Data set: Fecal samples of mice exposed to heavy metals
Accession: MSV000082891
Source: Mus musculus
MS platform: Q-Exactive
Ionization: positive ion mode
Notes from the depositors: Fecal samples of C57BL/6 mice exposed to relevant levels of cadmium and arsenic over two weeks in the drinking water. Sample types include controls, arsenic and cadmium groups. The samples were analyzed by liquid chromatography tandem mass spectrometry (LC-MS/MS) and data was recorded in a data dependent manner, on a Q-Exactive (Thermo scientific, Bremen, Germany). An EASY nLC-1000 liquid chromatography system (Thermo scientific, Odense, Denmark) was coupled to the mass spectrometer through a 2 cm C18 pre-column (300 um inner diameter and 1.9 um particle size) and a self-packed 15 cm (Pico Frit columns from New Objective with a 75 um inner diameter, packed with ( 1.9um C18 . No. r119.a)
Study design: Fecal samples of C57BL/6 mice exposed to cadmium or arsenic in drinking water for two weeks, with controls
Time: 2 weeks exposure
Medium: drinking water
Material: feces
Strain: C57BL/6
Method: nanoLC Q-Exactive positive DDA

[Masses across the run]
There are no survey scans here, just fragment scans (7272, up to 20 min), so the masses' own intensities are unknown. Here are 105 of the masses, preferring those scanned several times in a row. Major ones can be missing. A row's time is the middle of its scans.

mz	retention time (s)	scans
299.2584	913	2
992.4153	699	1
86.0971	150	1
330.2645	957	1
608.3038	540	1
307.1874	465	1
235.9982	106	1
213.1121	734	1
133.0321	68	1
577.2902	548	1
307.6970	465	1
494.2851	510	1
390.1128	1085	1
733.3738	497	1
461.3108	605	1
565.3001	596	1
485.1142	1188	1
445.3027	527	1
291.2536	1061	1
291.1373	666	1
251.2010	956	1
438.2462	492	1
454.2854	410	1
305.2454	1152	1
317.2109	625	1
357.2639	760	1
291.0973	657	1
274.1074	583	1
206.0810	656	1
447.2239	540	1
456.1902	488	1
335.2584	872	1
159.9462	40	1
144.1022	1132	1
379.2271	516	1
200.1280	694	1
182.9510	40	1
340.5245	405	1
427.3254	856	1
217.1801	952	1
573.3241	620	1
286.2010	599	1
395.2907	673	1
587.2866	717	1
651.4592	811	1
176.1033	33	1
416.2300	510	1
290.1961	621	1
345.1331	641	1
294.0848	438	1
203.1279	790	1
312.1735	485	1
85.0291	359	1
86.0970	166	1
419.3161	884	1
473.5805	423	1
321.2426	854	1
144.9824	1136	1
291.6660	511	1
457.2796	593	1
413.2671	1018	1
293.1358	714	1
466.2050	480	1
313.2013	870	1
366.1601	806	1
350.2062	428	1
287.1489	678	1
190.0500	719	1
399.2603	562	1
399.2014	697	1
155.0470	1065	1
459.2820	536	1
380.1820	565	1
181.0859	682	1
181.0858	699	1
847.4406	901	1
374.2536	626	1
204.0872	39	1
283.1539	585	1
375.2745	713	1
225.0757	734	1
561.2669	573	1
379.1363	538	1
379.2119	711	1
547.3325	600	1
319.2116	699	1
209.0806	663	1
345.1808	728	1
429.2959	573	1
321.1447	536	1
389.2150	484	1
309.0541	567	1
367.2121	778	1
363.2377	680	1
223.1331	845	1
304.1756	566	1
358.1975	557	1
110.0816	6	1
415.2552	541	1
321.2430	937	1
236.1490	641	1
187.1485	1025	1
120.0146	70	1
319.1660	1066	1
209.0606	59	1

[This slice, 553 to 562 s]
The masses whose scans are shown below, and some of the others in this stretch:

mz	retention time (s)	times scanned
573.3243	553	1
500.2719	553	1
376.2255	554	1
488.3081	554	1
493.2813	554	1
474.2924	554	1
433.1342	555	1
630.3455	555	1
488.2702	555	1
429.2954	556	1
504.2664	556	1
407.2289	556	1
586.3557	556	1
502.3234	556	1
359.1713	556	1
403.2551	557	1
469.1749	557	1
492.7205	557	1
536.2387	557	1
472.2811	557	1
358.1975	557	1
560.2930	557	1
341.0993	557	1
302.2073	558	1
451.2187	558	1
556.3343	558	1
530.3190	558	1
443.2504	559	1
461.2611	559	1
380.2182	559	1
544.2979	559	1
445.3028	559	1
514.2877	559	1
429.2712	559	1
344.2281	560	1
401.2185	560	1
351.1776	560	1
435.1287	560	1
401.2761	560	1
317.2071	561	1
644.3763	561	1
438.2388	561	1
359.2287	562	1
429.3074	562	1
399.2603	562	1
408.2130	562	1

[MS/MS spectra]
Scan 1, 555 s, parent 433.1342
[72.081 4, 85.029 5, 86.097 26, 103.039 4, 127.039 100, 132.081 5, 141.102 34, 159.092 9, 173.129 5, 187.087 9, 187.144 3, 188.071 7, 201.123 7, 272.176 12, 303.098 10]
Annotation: Low-mass fragments fit 159.092 C10H11N2+, 132.081 C9H10N+, 86.097 C5H12N+, 85.029 C4H5O2+.

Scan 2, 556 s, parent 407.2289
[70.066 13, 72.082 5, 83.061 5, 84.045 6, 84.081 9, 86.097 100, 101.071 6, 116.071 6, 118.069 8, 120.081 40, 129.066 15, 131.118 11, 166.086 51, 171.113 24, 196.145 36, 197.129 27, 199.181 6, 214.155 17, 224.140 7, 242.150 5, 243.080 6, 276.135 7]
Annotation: [M+H]+ of C20H30N4O5; a weak lead is Gln-Ile-Phe, CCC(C)C(NC(=O)C(N)CCC(N)=O)C(=O)NC(Cc1ccccc1)C(=O)O or something close to it. Class: Polypeptides.
Ranked candidates for C20H30N4O5 [M+H]+:
0.22 Gln-Ile-Phe, CCC(C)C(NC(=O)C(N)CCC(N)=O)C(=O)NC(Cc1ccccc1)C(=O)O
0.08 Gln-Leu-Phe, CC(C)CC(NC(=O)C(N)CCC(N)=O)C(=O)NC(Cc1ccccc1)C(=O)O
0.70 not listed
Assigned peaks:
70.066 C4H8N+
72.082 C4H10N+
83.061 C4H7N2+
84.045 C4H6NO+
84.081 C5H10N+
86.097 C5H12N+
101.071 C4H9N2O+
116.071 C5H10NO2+
120.081 C8H10N+
129.066 C5H9N2O2+
131.118 C6H15N2O+
166.086 C9H12NO2+
171.113 C8H15N2O2+
196.145 C10H18N3O+
197.129 C10H17N2O2+
199.181 C11H23N2O+
214.155 C10H20N3O2+
224.140 C11H18N3O2+
242.150 C11H20N3O3+
276.135 C14H18N3O3+

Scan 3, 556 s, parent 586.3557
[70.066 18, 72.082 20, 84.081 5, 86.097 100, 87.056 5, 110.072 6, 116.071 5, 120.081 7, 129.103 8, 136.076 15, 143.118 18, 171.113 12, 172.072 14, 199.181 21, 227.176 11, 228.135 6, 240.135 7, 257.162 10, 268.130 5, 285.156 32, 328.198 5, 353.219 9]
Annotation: C26H48N7O8+; most likely C26H47N7O8 as [M+H]+. No structure assigned. Class: Polypeptides.
Assigned peaks:
70.066 C4H8N+
72.082 C4H10N+
84.081 C5H10N+
86.097 C5H12N+
87.056 C3H7N2O+
110.072 C5H8N3+
116.071 C5H10NO2+
120.081 C8H10N+
129.103 C6H13N2O+
136.076 C8H10NO+
143.118 C7H15N2O+
171.113 C8H15N2O2+
172.072 C6H10N3O3+
199.181 C11H23N2O+
227.176 C12H23N2O2+
228.135 C10H18N3O3+
240.135 C11H18N3O3+
257.162 C11H21N4O3+
268.130 C12H18N3O4+

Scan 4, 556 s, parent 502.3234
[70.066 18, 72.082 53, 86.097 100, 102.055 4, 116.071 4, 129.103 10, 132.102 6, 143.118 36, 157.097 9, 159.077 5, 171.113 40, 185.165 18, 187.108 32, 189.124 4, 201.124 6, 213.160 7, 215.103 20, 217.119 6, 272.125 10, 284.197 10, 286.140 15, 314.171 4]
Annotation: C23H44N5O7+; most likely C23H43N5O7 as [M+H]+. No structure assigned.
Assigned peaks:
70.066 C4H8N+
72.082 C4H10N+
86.097 C5H12N+
129.103 C6H13N2O+
132.102 C6H14NO2+
143.118 C7H15N2O+
157.097 C7H13N2O2+
159.077 C6H11N2O3+
171.113 C8H15N2O2+
185.165 C10H21N2O+
187.108 C8H15N2O3+
189.124 C8H17N2O3+
201.124 C9H17N2O3+
213.160 C11H21N2O2+
215.103 C9H15N2O4+
217.119 C9H17N2O4+
272.125 C11H18N3O5+
284.197 C14H26N3O3+
286.140 C12H20N3O5+
314.171 C14H24N3O5+

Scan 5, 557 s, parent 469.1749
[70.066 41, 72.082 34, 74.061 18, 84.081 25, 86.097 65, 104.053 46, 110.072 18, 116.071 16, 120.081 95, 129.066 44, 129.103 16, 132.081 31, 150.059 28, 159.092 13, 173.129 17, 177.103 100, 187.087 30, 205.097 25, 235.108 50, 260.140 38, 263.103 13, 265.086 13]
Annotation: C20H29N4O7S+; most likely C20H28N4O7S as [M+H]+. No structure assigned. Class: Polypeptides.
Assigned peaks:
70.066 C4H8N+
72.082 C4H10N+
74.061 C3H8NO+
84.081 C5H10N+
86.097 C5H12N+
104.053 C4H10NS+
110.072 C5H8N3+
116.071 C5H10NO2+
120.081 C8H10N+
129.066 C5H9N2O2+
129.103 C6H13N2O+
132.081 C9H10N+
150.059 C5H12NO2S+
159.092 C10H11N2+
173.129 C8H17N2O2+
177.103 C10H13N2O+
187.087 C11H11N2O+
205.097 C11H13N2O2+
235.108 C12H15N2O3+
260.140 C14H18N3O2+
263.103 C13H15N2O4+

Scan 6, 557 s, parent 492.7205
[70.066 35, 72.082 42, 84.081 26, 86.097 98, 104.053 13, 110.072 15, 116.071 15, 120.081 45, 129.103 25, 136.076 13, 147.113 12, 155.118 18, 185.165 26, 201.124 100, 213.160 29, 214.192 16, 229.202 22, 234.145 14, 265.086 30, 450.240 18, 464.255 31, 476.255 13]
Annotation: Low-mass fragments fit 147.113 C6H15N2O2+, 120.081 C8H10N+, 116.071 C5H10NO2+, 110.072 C5H8N3+, 86.097 C5H12N+, 84.081 C5H10N+, 72.082 C4H10N+, 70.066 C4H8N+.

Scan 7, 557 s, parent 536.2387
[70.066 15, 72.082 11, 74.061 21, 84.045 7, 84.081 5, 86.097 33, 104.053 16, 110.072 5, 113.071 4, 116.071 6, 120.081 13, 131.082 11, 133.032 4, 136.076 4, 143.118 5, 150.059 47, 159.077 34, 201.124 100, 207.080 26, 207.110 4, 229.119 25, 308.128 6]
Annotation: C21H38N5O9S+; most likely C21H37N5O9S as [M+H]+. No structure assigned. Class: Polypeptides.
Assigned peaks:
70.066 C4H8N+
72.082 C4H10N+
74.061 C3H8NO+
84.045 C4H6NO+
84.081 C5H10N+
86.097 C5H12N+
104.053 C4H10NS+
110.072 C5H8N3+
116.071 C5H10NO2+
120.081 C8H10N+
131.082 C5H11N2O2+
133.032 C5H9O2S+
143.118 C7H15N2O+
150.059 C5H12NO2S+
159.077 C6H11N2O3+
201.124 C9H17N2O3+
229.119 C10H17N2O4+

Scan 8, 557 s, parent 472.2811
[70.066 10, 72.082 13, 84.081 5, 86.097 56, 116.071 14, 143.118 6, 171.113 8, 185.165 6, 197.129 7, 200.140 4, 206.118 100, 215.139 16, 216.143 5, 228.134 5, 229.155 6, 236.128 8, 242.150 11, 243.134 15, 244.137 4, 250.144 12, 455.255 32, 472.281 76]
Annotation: C26H38N3O5+; most likely C26H37N3O5 as [M+H]+. No structure assigned. This scan alone may not settle the call.
Ranked candidates for C26H37N3O5 [M+H]+:
0.13 COc1cc(CCC(=O)NCCCCNCCCNC(=O)CCc2ccc(O)cc2)ccc1O (in silico)
0.87 not listed
Assigned peaks:
70.066 C4H8N+
72.082 C4H10N+
84.081 C5H10N+
86.097 C5H12N+
116.071 C5H10NO2+
143.118 C7H15N2O+
171.113 C8H15N2O2+
185.165 C10H21N2O+
197.129 C10H17N2O2+
200.140 C9H18N3O2+
206.118 C12H16NO2+
215.139 C10H19N2O3+
228.134 C10H18N3O3+
229.155 C11H21N2O3+
236.128 C13H18NO3+
242.150 C11H20N3O3+
243.134 C11H19N2O4+
250.144 C14H20NO3+
455.255 C26H35N2O5+ (NH3 lost)
472.281 precursor

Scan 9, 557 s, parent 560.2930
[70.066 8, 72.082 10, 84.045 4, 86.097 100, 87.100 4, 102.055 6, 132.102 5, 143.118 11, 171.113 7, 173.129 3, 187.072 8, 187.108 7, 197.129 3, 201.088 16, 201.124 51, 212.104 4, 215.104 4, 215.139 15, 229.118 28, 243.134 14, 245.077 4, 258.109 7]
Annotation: Composition C24H42N5O10+; not identified further.
Assigned peaks:
70.066 C4H8N+
72.082 C4H10N+
84.045 C4H6NO+
86.097 C5H12N+
102.055 C4H8NO2+
132.102 C6H14NO2+
143.118 C7H15N2O+
171.113 C8H15N2O2+
187.072 C7H11N2O4+
187.108 C8H15N2O3+
201.088 C8H13N2O4+
201.124 C9H17N2O3+
215.104 C9H15N2O4+
215.139 C10H19N2O3+
229.118 C10H17N2O4+
243.134 C11H19N2O4+
258.109 C10H16N3O5+

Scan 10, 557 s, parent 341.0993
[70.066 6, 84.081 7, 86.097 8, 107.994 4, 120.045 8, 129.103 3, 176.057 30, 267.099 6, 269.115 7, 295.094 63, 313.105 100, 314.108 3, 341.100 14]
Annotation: Tentatively Nc1nc2ncc(CN(C=O)c3ccc(C(=O)O)cc3)nc2c(=O)[nH]1 (C15H12N6O4, [M+H]+).
Ranked candidates for C15H12N6O4 [M+H]+:
0.54 Nc1nc2ncc(CN(C=O)c3ccc(C(=O)O)cc3)nc2c(=O)[nH]1
0.05 Nc1nc2ncc(CNc3ccc(C(=O)C(=O)O)cc3)nc2c(=O)[nH]1
0.41 not listed
Assigned peaks:
120.045 C7H6NO+
176.057 C7H6N5O+
267.099 C13H11N6O+ (C2H2O3 lost)
269.115 C13H13N6O+ (C2O3 lost)
295.094 C14H11N6O2+ (CH2O2 lost)
313.105 C14H13N6O3+ (CO lost)
341.100 precursor

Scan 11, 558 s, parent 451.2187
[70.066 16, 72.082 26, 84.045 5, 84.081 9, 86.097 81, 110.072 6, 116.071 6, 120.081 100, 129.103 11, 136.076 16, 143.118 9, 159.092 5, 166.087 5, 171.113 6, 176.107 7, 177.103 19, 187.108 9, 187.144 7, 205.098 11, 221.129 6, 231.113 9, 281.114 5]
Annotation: C21H31N4O7+; most likely C21H30N4O7 as [M+H]+. No structure assigned.
Ranked candidates for C21H30N4O7 [M+H]+:
0.12 CCC(C)C(NC(=O)C(CC(=O)O)NC(=O)CNC(=O)C(N)Cc1ccccc1)C(=O)O (in silico)
0.03 CC(C)CC(NC(=O)C(CC(=O)O)NC(=O)CNC(=O)C(N)Cc1ccccc1)C(=O)O (in silico)
0.85 not listed
Assigned peaks:
70.066 C4H8N+
72.082 C4H10N+
84.045 C4H6NO+
84.081 C5H10N+
86.097 C5H12N+
110.072 C5H8N3+
116.071 C5H10NO2+
120.081 C8H10N+
129.103 C6H13N2O+
136.076 C8H10NO+
143.118 C7H15N2O+
159.092 C10H11N2+
166.087 C9H12NO2+
171.113 C8H15N2O2+
176.107 C11H14NO+
177.103 C10H13N2O+
187.108 C8H15N2O3+
187.144 C9H19N2O2+
205.098 C11H13N2O2+
221.129 C12H17N2O2+
231.113 C13H15N2O2+
281.114 C13H17N2O5+

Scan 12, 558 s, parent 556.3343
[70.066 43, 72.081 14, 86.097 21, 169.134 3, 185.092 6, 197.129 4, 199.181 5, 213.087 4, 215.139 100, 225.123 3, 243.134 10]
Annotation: Best ion formula, uncertain: C26H46N5O8+.
Assigned peaks:
70.066 C4H8N+
72.081 C4H10N+
86.097 C5H12N+
185.092 C8H13N2O3+
197.129 C10H17N2O2+
199.181 C11H23N2O+
213.087 C9H13N2O4+

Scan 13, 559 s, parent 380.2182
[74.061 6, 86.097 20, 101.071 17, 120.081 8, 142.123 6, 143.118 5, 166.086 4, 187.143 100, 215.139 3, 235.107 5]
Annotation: C19H30N3O5+; most likely C19H29N3O5 as [M+H]+. No structure assigned.

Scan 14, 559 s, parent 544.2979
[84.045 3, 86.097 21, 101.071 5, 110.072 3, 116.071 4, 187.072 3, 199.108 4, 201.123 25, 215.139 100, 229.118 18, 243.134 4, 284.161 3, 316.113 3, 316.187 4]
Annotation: Best ion formula, uncertain: C24H42N5O9+. Another ion of the same compound would help confirm this.
Assigned peaks:
86.097 C5H12N+
101.071 C4H9N2O+
201.123 C9H17N2O3+
243.134 C11H19N2O4+
316.187 C14H26N3O5+

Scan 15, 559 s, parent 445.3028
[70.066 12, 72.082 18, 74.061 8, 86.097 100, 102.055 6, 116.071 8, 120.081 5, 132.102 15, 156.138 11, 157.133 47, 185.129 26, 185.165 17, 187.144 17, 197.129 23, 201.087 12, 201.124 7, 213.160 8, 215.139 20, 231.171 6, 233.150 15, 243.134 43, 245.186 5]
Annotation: C21H41N4O6+; most likely C21H40N4O6 as [M+H]+. No structure assigned.
Assigned peaks:
70.066 C4H8N+
72.082 C4H10N+
74.061 C3H8NO+
86.097 C5H12N+
102.055 C4H8NO2+
116.071 C5H10NO2+
120.081 C8H10N+
132.102 C6H14NO2+
156.138 C9H18NO+
157.133 C8H17N2O+
185.129 C9H17N2O2+
185.165 C10H21N2O+
187.144 C9H19N2O2+
197.129 C10H17N2O2+
201.087 C8H13N2O4+
201.124 C9H17N2O3+
213.160 C11H21N2O2+
215.139 C10H19N2O3+
231.171 C11H23N2O3+
233.150 C10H21N2O4+
243.134 C11H19N2O4+
245.186 C12H25N2O3+

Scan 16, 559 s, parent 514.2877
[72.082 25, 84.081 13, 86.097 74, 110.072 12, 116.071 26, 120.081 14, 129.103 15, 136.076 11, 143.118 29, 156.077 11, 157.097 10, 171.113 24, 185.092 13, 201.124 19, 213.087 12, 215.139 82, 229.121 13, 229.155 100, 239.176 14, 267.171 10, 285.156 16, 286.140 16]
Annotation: C23H40N5O8+; most likely C23H39N5O8 as [M+H]+. No structure assigned.
Assigned peaks:
72.082 C4H10N+
84.081 C5H10N+
86.097 C5H12N+
110.072 C5H8N3+
116.071 C5H10NO2+
120.081 C8H10N+
129.103 C6H13N2O+
136.076 C8H10NO+
143.118 C7H15N2O+
156.077 C6H10N3O2+
157.097 C7H13N2O2+
171.113 C8H15N2O2+
185.092 C8H13N2O3+
201.124 C9H17N2O3+
213.087 C9H13N2O4+
215.139 C10H19N2O3+
229.121 C13H15N3O+•
229.155 C11H21N2O3+
239.176 C13H23N2O2+
267.171 C14H23N2O3+
286.140 C12H20N3O5+

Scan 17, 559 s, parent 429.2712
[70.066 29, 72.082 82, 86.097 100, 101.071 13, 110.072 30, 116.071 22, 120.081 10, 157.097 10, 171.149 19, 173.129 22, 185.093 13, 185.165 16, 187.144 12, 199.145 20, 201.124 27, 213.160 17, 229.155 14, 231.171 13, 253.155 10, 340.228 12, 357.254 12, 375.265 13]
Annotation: C20H37N4O6+; most likely C20H36N4O6 as [M+H]+. No structure assigned.
Assigned peaks:
70.066 C4H8N+
72.082 C4H10N+
86.097 C5H12N+
101.071 C4H9N2O+
110.072 C5H8N3+
116.071 C5H10NO2+
120.081 C8H10N+
157.097 C7H13N2O2+
171.149 C9H19N2O+
173.129 C8H17N2O2+
185.093 C8H13N2O3+
185.165 C10H21N2O+
187.144 C9H19N2O2+
199.145 C10H19N2O2+
201.124 C9H17N2O3+
213.160 C11H21N2O2+
229.155 C11H21N2O3+
231.171 C11H23N2O3+
253.155 C13H21N2O3+

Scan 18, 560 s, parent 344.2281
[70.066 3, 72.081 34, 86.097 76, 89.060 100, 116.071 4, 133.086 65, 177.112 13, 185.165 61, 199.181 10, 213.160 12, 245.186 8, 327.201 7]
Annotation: Best ion formula, uncertain: C14H34NO8+.
Assigned peaks:
89.060 C4H9O2+
133.086 C6H13O3+
177.112 C8H17O4+
327.201 C14H31O8+ (NH3 lost)

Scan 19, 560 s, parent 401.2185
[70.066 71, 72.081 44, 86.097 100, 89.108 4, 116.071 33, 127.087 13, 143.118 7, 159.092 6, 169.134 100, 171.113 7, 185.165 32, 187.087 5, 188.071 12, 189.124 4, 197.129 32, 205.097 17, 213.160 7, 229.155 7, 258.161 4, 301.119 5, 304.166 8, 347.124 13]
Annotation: [M+H]+ of C21H28N4O4; a weak lead is CC(C)C(NC(=O)C1CCCN1)C(=O)NC(Cc1c[nH]c2ccccc12)C(=O)O or something close to it.
Assigned peaks:
70.066 C4H8N+
72.081 C4H10N+
86.097 C5H12N+
89.108 C4H13N2+
116.071 C5H10NO2+
127.087 C6H11N2O+
143.118 C7H15N2O+
159.092 C10H11N2+
169.134 C9H17N2O+
171.113 C8H15N2O2+
185.165 C10H21N2O+
187.087 C11H11N2O+
188.071 C11H10NO2+
189.124 C8H17N2O3+
197.129 C10H17N2O2+
205.097 C11H13N2O2+
213.160 C11H21N2O2+
229.155 C11H21N2O3+
301.119 C16H17N2O4+
304.166 C16H22N3O3+ (C5H7NO lost)

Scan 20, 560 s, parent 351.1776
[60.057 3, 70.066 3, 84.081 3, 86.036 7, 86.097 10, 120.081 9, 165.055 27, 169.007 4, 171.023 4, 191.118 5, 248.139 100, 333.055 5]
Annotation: Candidate ion formulas, none certain: C15H31N2O3S2+ 0.16. Low-mass fragments fit 120.081 C8H10N+, 86.097 C5H12N+.

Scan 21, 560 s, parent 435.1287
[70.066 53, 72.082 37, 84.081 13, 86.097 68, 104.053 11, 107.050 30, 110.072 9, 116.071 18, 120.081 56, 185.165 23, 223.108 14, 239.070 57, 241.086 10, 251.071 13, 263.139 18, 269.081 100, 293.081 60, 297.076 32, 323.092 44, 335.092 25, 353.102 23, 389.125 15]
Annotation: Candidate ion formulas, none certain: C15H24N4O9P+ 0.08. Mass differences fit CH2O2 to 389.125. Low-mass fragments fit 120.081 C8H10N+, 116.071 C5H10NO2+, 110.072 C5H8N3+, 107.050 C7H7O+, 86.097 C5H12N+, 84.081 C5H10N+, 72.082 C4H10N+, 70.066 C4H8N+.

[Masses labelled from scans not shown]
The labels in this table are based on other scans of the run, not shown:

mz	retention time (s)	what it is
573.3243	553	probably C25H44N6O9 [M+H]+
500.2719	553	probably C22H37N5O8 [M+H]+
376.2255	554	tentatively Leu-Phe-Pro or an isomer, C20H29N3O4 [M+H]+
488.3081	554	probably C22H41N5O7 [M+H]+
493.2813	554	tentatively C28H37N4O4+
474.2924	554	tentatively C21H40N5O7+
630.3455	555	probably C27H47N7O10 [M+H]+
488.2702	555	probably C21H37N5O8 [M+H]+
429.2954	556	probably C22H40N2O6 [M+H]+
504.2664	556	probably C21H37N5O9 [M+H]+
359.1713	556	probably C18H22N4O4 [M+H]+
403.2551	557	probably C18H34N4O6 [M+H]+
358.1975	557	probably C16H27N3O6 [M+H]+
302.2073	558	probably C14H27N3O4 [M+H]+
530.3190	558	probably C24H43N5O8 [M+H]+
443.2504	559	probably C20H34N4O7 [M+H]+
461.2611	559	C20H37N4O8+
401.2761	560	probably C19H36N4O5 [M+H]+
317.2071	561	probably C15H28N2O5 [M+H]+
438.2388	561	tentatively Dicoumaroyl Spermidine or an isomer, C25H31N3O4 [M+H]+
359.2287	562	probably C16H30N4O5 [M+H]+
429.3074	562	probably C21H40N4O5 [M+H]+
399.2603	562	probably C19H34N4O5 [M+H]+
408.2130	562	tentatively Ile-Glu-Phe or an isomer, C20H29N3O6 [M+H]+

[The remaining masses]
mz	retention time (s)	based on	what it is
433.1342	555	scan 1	no label
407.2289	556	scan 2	tentatively Gln-Ile-Phe or an isomer, C20H30N4O5 [M+H]+
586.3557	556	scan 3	probably C26H47N7O8 [M+H]+
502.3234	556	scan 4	probably C23H43N5O7 [M+H]+
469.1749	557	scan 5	probably C20H28N4O7S [M+H]+
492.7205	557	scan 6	no label
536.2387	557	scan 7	probably C21H37N5O9S [M+H]+
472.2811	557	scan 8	probably C26H37N3O5 [M+H]+
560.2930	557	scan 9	C24H42N5O10+
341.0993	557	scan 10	tentatively Nc1nc2ncc(CN(C=O)c3ccc(C(=O)O)cc3)nc2c(=O)[nH]1, C15H12N6O4 [M+H]+
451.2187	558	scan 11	probably C21H30N4O7 [M+H]+
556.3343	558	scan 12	tentatively C26H46N5O8+
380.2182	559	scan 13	probably C19H29N3O5 [M+H]+
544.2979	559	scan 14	tentatively C24H42N5O9+
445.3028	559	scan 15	probably C21H40N4O6 [M+H]+
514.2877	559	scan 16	probably C23H39N5O8 [M+H]+
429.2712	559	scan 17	probably C20H36N4O6 [M+H]+
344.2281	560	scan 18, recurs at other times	tentatively C14H34NO8+ (perhaps background, or a peak's tail)
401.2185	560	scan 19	tentatively CC(C)C(NC(=O)C1CCCN1)C(=O)NC(Cc1c[nH]c2ccccc12)C(=O)O or an isomer, C21H28N4O4 [M+H]+
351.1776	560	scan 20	no label
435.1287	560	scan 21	no label
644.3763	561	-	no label